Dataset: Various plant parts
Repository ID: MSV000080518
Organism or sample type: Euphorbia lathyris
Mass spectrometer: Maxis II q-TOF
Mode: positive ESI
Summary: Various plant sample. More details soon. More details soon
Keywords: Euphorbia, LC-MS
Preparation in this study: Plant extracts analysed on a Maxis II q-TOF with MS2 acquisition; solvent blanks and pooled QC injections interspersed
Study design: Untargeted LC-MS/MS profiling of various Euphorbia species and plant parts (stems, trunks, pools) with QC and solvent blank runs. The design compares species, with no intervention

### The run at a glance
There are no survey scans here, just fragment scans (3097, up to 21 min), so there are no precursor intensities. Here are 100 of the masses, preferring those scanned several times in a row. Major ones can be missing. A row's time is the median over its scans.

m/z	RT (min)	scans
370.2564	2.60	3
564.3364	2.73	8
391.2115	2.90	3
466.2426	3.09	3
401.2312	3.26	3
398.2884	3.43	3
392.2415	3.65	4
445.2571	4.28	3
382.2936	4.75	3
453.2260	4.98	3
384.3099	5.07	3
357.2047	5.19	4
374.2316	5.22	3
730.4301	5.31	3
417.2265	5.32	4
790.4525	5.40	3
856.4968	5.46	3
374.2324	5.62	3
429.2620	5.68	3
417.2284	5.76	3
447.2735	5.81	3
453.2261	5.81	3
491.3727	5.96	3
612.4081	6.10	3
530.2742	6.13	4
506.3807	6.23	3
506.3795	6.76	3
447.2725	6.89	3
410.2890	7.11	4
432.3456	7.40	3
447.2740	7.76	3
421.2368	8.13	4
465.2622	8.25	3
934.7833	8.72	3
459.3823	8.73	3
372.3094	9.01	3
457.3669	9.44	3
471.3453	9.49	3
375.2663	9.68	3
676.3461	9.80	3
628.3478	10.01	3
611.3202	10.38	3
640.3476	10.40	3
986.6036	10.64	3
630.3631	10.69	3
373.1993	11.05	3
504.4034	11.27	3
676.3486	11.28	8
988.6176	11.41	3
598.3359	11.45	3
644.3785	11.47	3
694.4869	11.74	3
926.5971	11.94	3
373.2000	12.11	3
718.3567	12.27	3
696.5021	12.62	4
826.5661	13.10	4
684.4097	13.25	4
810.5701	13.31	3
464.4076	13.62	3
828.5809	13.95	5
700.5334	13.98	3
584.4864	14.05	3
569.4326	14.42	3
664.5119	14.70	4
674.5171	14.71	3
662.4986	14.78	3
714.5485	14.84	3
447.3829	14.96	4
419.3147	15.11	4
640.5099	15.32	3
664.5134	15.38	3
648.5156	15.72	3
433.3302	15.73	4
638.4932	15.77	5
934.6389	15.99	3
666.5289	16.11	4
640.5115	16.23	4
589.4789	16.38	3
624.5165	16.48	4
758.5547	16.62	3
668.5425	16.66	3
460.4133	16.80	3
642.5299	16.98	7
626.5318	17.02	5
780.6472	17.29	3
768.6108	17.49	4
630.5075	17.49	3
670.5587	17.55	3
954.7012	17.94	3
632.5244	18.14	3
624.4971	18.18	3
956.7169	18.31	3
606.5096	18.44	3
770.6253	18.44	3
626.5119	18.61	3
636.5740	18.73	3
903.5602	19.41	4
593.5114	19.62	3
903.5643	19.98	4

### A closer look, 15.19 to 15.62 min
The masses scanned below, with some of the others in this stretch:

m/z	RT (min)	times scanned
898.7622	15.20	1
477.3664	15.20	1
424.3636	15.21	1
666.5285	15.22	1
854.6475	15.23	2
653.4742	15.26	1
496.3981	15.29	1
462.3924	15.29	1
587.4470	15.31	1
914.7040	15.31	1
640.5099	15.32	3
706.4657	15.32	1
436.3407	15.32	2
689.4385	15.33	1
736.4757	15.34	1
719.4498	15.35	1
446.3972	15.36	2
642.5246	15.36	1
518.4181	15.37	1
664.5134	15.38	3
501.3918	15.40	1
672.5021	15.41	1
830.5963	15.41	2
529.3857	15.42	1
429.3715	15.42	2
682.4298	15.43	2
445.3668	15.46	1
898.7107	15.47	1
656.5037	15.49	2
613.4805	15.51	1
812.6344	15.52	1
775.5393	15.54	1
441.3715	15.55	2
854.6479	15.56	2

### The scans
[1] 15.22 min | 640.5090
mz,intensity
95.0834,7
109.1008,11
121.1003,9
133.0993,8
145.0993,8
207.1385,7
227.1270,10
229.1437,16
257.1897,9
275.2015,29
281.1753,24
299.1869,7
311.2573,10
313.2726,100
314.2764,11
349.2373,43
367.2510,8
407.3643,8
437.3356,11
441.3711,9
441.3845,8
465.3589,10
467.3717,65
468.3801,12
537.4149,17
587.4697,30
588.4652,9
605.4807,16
Composition C37H70NO7+; not identified further. Estimated probability 0.97.
Peak formulas, by exact mass:
m/z 467.3717 C28H51O5+
m/z 313.2726 C19H37O3+
m/z 311.2573 C19H35O3+
m/z 281.1753 C19H23NO+•
m/z 257.1897 C18H25O+
m/z 229.1437 C15H19NO+•
m/z 227.1270 C12H19O4+
m/z 145.0993 C11H13+
m/z 109.1008 C8H13+

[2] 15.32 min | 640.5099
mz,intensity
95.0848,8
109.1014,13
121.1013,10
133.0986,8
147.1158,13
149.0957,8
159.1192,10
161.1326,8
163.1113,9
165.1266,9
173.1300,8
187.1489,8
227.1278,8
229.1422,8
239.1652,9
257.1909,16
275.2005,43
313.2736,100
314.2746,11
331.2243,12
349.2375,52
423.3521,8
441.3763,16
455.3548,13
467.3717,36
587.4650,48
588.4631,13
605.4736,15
Composition C37H70NO7+; not identified further. Estimated probability 0.97.
Peak formulas, by exact mass:
m/z 605.4736 C37H65O6+ loss of H2O + NH3
m/z 587.4650 C37H63O5+ loss of 2 H2O + NH3
m/z 467.3717 C28H51O5+
m/z 331.2243 C21H31O3+
m/z 313.2736 C19H37O3+
m/z 275.2005 C18H27O2+
m/z 229.1422 C12H21O4+
m/z 227.1278 C12H19O4+
m/z 165.1266 C11H17O+
m/z 163.1113 C11H15O+
m/z 149.0957 C10H13O+
m/z 147.1158 C11H15+
m/z 109.1014 C8H13+
m/z 95.0848 C7H11+

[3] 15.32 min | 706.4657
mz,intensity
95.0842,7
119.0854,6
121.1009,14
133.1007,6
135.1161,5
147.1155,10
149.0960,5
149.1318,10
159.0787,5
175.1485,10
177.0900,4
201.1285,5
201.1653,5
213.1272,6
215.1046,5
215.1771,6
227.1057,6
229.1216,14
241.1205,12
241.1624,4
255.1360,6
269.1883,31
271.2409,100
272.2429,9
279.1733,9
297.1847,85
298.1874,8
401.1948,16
Fragments with one fitting formula: 147.1155 C11H15+, 135.1161 C10H15+, 119.0854 C9H11+, 95.0842 C7H11+. Ranked ion formulas (unconfirmed): C36H69NO10P+ 0.08. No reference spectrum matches.

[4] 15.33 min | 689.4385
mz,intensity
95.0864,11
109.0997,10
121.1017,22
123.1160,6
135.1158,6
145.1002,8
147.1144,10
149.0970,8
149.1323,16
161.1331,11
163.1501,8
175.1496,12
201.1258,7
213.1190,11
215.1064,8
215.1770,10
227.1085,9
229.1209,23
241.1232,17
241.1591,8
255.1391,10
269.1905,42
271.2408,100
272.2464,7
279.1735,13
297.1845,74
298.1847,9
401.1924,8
Fragments with one fitting formula: 145.1002 C11H13+, 135.1158 C10H15+, 123.1160 C9H15+. No formula scored well. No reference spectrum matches.

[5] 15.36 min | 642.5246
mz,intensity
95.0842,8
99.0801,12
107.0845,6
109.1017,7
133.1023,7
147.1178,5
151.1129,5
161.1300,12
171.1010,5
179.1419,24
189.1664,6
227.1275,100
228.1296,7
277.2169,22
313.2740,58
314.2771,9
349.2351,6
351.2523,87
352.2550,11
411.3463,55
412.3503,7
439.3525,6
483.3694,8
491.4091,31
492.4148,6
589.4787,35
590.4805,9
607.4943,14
Ion formula probably C35H73NNaO7+. Estimated probability 0.54.
Peak formulas, by exact mass:
m/z 351.2523 C21H35O4+
m/z 227.1275 C12H19O4+
m/z 179.1419 C12H19O+
m/z 171.1010 C9H15O3+
m/z 107.0845 C8H11+
m/z 99.0801 C6H11O+
m/z 95.0842 C7H11+

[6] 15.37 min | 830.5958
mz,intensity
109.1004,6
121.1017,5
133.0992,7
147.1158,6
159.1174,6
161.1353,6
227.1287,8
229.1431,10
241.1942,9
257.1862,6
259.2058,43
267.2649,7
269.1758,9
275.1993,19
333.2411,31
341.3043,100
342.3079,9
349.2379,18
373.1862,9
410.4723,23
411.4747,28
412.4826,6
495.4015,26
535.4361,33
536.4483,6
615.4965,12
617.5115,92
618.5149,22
Fragments with one fitting formula: 147.1158 C11H15+, 109.1004 C8H13+. No formula scored well. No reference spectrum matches.

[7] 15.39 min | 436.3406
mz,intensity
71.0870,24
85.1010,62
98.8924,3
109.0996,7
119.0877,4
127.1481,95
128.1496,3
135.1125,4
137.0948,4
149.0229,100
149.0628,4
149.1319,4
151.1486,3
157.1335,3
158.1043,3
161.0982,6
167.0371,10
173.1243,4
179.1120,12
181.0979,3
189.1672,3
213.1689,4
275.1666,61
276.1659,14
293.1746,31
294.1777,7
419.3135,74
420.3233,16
Composition C26H46NO4+; not identified further. Estimated probability 0.99.
Possible structures for C26H42O4 [M+NH4]+ (probability):
Bis(3,5,5-trimethylhexyl) phthalate, CC(CCOC(=O)c1ccccc1C(=O)OCCC(C)CC(C)(C)C)CC(C)(C)C 0.40
Diisononyl phthalate, CC(C)CCCCCCOC(=O)c1ccccc1C(=O)OCCCCCCC(C)C 0.12
other 0.48
Peak formulas, by exact mass:
m/z 420.3233 C26H44O4+•
m/z 419.3135 C26H43O4+ loss of NH3
m/z 293.1746 C17H25O4+
m/z 149.0229 C8H5O3+
m/z 127.1481 C9H19+
m/z 109.0996 C8H13+
m/z 85.1010 C6H13+

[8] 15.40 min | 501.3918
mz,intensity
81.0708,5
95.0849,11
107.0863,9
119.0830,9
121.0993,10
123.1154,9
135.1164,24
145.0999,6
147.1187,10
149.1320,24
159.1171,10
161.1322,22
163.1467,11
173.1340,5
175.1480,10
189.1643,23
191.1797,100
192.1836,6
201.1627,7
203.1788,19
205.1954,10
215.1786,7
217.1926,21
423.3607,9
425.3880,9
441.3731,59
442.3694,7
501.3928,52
Composition C32H53O4+; not identified further. Estimated probability 1.00. Likely class: Prenol lipids.
Peak formulas, by exact mass:
m/z 501.3928 C32H53O4+ (precursor)
m/z 441.3731 C30H49O2+ loss of C2H4O2
m/z 423.3607 C30H47O+ loss of C2H6O3
m/z 217.1926 C16H25+
m/z 215.1786 C16H23+
m/z 203.1788 C15H23+
m/z 201.1627 C15H21+
m/z 175.1480 C13H19+
m/z 163.1467 C12H19+
m/z 145.0999 C11H13+
m/z 135.1164 C10H15+
m/z 123.1154 C9H15+
m/z 95.0849 C7H11+

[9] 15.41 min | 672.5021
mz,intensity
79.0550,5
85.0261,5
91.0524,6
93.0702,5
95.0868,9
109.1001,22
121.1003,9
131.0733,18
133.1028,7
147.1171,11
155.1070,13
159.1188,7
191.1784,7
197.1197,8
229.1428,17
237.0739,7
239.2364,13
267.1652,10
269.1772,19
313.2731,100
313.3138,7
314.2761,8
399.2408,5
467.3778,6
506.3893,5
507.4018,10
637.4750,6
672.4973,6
Ion formula probably C37H70NO9+. Estimated probability 0.60.
Peak formulas, by exact mass:
m/z 672.4973 C37H70NO9+ (precursor)
m/z 507.4018 C31H55O5+
m/z 313.2731 C19H37O3+
m/z 269.1772 C18H23NO+•
m/z 239.2364 C16H31O+
m/z 237.0739 C12H13O5+
m/z 229.1428 C12H21O4+
m/z 191.1784 C14H23+
m/z 109.1001 C8H13+
m/z 93.0702 C7H9+

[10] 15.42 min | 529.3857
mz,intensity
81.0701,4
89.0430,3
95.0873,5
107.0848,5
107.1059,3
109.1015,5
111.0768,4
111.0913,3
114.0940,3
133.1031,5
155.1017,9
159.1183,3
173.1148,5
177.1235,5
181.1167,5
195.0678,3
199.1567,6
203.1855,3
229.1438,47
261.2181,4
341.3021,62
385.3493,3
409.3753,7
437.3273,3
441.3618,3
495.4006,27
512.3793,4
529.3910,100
Fragments with one fitting formula: 111.0913 C6H11N2+, 109.1015 C8H13+, 107.0848 C8H11+, 81.0701 C6H9+. No formula scored well. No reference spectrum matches.

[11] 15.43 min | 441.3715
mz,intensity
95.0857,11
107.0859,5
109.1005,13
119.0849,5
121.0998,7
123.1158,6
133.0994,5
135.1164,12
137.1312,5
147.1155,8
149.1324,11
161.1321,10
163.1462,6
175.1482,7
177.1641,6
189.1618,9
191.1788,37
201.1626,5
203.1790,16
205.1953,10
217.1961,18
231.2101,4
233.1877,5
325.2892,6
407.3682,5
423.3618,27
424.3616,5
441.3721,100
Composition C30H49O2+; not identified further. Estimated probability 1.00.
Peak formulas, by exact mass:
m/z 441.3721 C30H49O2+ (precursor)
m/z 423.3618 C30H47O+ loss of H2O
m/z 325.2892 C24H37+
m/z 233.1877 C16H25O+
m/z 231.2101 C17H27+
m/z 205.1953 C15H25+
m/z 203.1790 C15H23+
m/z 201.1626 C15H21+
m/z 191.1788 C14H23+
m/z 189.1618 C14H21+
m/z 175.1482 C13H19+
m/z 163.1462 C12H19+
m/z 147.1155 C11H15+
m/z 137.1312 C10H17+
m/z 135.1164 C10H15+
m/z 123.1158 C9H15+
m/z 119.0849 C9H11+
m/z 109.1005 C8H13+
m/z 107.0859 C8H11+
m/z 95.0857 C7H11+

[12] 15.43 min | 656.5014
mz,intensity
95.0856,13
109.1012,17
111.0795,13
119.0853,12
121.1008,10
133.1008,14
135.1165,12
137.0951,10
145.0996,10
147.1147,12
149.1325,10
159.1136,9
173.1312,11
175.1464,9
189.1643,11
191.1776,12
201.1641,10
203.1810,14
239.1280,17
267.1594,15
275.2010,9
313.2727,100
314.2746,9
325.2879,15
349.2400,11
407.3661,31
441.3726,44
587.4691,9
Fragments with one fitting formula: 173.1312 C13H17+, 145.0996 C11H13+, 135.1165 C10H15+, 119.0853 C9H11+, 109.1012 C8H13+, 95.0856 C7H11+. No formula scored well. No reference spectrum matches.

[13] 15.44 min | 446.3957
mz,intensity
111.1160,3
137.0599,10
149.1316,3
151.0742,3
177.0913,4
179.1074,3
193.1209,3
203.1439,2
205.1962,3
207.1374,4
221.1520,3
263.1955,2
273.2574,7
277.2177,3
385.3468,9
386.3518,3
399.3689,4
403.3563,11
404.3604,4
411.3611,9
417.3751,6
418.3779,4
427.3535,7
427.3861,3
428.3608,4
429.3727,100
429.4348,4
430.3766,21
Ion formula probably C29H52NO2+. A better scan would help confirm this. Estimated probability 0.79.
Peak formulas, by exact mass:
m/z 429.3727 C29H49O2+ loss of NH3
m/z 411.3611 C29H47O+ loss of H2O + NH3
m/z 403.3563 C27H47O2+ loss of C2H5N
m/z 385.3468 C27H45O+ loss of C2H7NO
m/z 273.2574 C20H33+
m/z 207.1374 C13H19O2+
m/z 137.0599 C8H9O2+

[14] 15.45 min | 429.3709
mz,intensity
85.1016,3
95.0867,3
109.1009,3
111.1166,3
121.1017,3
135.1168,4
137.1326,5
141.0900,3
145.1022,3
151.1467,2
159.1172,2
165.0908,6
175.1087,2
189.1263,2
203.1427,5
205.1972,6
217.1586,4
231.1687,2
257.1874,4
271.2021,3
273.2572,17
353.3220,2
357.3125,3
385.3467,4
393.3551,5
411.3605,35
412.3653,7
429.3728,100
Composition C29H49O2+; not identified further. Estimated probability 0.99.
Peak formulas, by exact mass:
m/z 429.3728 C29H49O2+ (precursor)
m/z 411.3605 C29H47O+ loss of H2O
m/z 385.3467 C27H45O+ loss of C2H4O
m/z 357.3125 C25H41O+ loss of C4H8O
m/z 273.2572 C20H33+
m/z 257.1874 C18H25O+
m/z 217.1586 C15H21O+
m/z 203.1427 C14H19O+
m/z 189.1263 C13H17O+
m/z 165.0908 C10H13O2+
m/z 151.1467 C11H19+
m/z 141.0900 C8H13O2+
m/z 137.1326 C10H17+
m/z 135.1168 C10H15+
m/z 111.1166 C8H15+
m/z 109.1009 C8H13+
m/z 85.1016 C6H13+

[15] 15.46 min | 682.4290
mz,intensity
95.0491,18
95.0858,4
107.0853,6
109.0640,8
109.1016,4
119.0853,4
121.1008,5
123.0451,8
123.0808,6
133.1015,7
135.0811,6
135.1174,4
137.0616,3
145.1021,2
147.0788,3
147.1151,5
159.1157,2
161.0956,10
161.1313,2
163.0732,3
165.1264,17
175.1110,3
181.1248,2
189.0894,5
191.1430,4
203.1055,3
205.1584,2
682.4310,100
Fragments with one fitting formula: 159.1157 C12H15+, 119.0853 C9H11+, 109.1016 C8H13+, 107.0853 C8H11+, 95.0858 C7H11+, 95.0491 C6H7O+. No formula scored well. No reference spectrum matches.

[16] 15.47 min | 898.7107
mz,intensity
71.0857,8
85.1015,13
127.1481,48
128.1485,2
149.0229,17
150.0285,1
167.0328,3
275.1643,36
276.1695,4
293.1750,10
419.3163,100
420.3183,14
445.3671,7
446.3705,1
Fragments with one fitting formula: 127.1481 C9H19+, 85.1015 C6H13+, 71.0857 C5H11+. No formula scored well. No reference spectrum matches.

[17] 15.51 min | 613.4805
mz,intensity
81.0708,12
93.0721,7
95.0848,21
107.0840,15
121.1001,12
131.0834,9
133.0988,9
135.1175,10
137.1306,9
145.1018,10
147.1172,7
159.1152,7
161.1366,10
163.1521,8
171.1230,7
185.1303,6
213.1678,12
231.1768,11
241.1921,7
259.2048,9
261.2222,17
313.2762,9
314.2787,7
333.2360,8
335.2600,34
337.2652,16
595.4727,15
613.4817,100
Composition C39H65O5+; not identified further. A better scan would help confirm this.

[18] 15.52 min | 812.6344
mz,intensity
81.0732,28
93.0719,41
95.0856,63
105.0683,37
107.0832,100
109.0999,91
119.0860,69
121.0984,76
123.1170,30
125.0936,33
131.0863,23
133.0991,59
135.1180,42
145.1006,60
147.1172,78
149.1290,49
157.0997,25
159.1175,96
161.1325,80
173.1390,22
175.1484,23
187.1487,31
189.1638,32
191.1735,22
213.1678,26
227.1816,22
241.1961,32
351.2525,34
Fragments with one fitting formula: 157.0997 C12H13+, 145.1006 C11H13+, 123.1170 C9H15+, 109.0999 C8H13+, 95.0856 C7H11+. No formula scored well. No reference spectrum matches.

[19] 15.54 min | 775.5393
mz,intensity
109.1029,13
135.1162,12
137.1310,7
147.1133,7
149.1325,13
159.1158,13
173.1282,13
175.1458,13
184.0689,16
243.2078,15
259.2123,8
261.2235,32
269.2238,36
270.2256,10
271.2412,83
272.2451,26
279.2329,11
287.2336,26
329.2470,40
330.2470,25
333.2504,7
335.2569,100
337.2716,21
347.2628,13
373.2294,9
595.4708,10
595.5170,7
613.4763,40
Fragments with one fitting formula: 159.1158 C12H15+, 137.1310 C10H17+, 135.1162 C10H15+. No formula scored well. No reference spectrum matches.

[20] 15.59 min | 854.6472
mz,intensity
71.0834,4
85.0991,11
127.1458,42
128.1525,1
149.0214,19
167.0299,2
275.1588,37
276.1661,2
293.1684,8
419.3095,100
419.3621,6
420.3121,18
Composition C52H88NO8+; not identified further. This ion alone may not settle the call. Some main peaks are unassigned, so the spectrum may be mixed.

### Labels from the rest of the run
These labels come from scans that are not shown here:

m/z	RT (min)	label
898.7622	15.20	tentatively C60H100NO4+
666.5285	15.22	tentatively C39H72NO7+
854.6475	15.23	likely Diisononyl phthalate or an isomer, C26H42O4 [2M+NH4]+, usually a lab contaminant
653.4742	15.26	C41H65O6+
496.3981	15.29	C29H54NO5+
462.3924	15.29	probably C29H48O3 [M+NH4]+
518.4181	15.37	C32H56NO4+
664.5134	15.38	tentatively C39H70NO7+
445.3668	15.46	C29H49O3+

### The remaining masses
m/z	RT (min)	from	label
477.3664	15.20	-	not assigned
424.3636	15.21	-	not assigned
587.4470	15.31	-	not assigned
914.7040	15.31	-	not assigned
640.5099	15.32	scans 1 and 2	C37H70NO7+
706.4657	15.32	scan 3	not assigned
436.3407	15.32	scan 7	C26H46NO4+
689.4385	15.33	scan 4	not assigned
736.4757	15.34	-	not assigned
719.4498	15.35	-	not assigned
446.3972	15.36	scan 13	tentatively C29H52NO2+
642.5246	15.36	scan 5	tentatively C35H73NNaO7+
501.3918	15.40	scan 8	C32H53O4+
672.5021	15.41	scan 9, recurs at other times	tentatively C37H70NO9+ (perhaps background, or a peak's tail)
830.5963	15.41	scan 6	not assigned
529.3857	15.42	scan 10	not assigned
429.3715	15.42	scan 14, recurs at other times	C29H49O2+ (perhaps background, or a peak's tail)
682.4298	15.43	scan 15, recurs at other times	not assigned (perhaps background, or a peak's tail)
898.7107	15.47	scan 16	not assigned
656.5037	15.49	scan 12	not assigned
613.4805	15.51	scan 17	probably C39H65O5+
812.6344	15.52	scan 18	not assigned
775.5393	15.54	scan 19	not assigned
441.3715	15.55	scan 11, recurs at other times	C30H49O2+ (perhaps background, or a peak's tail)
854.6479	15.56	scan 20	probably C52H88NO8+ (the spectrum may be mixed)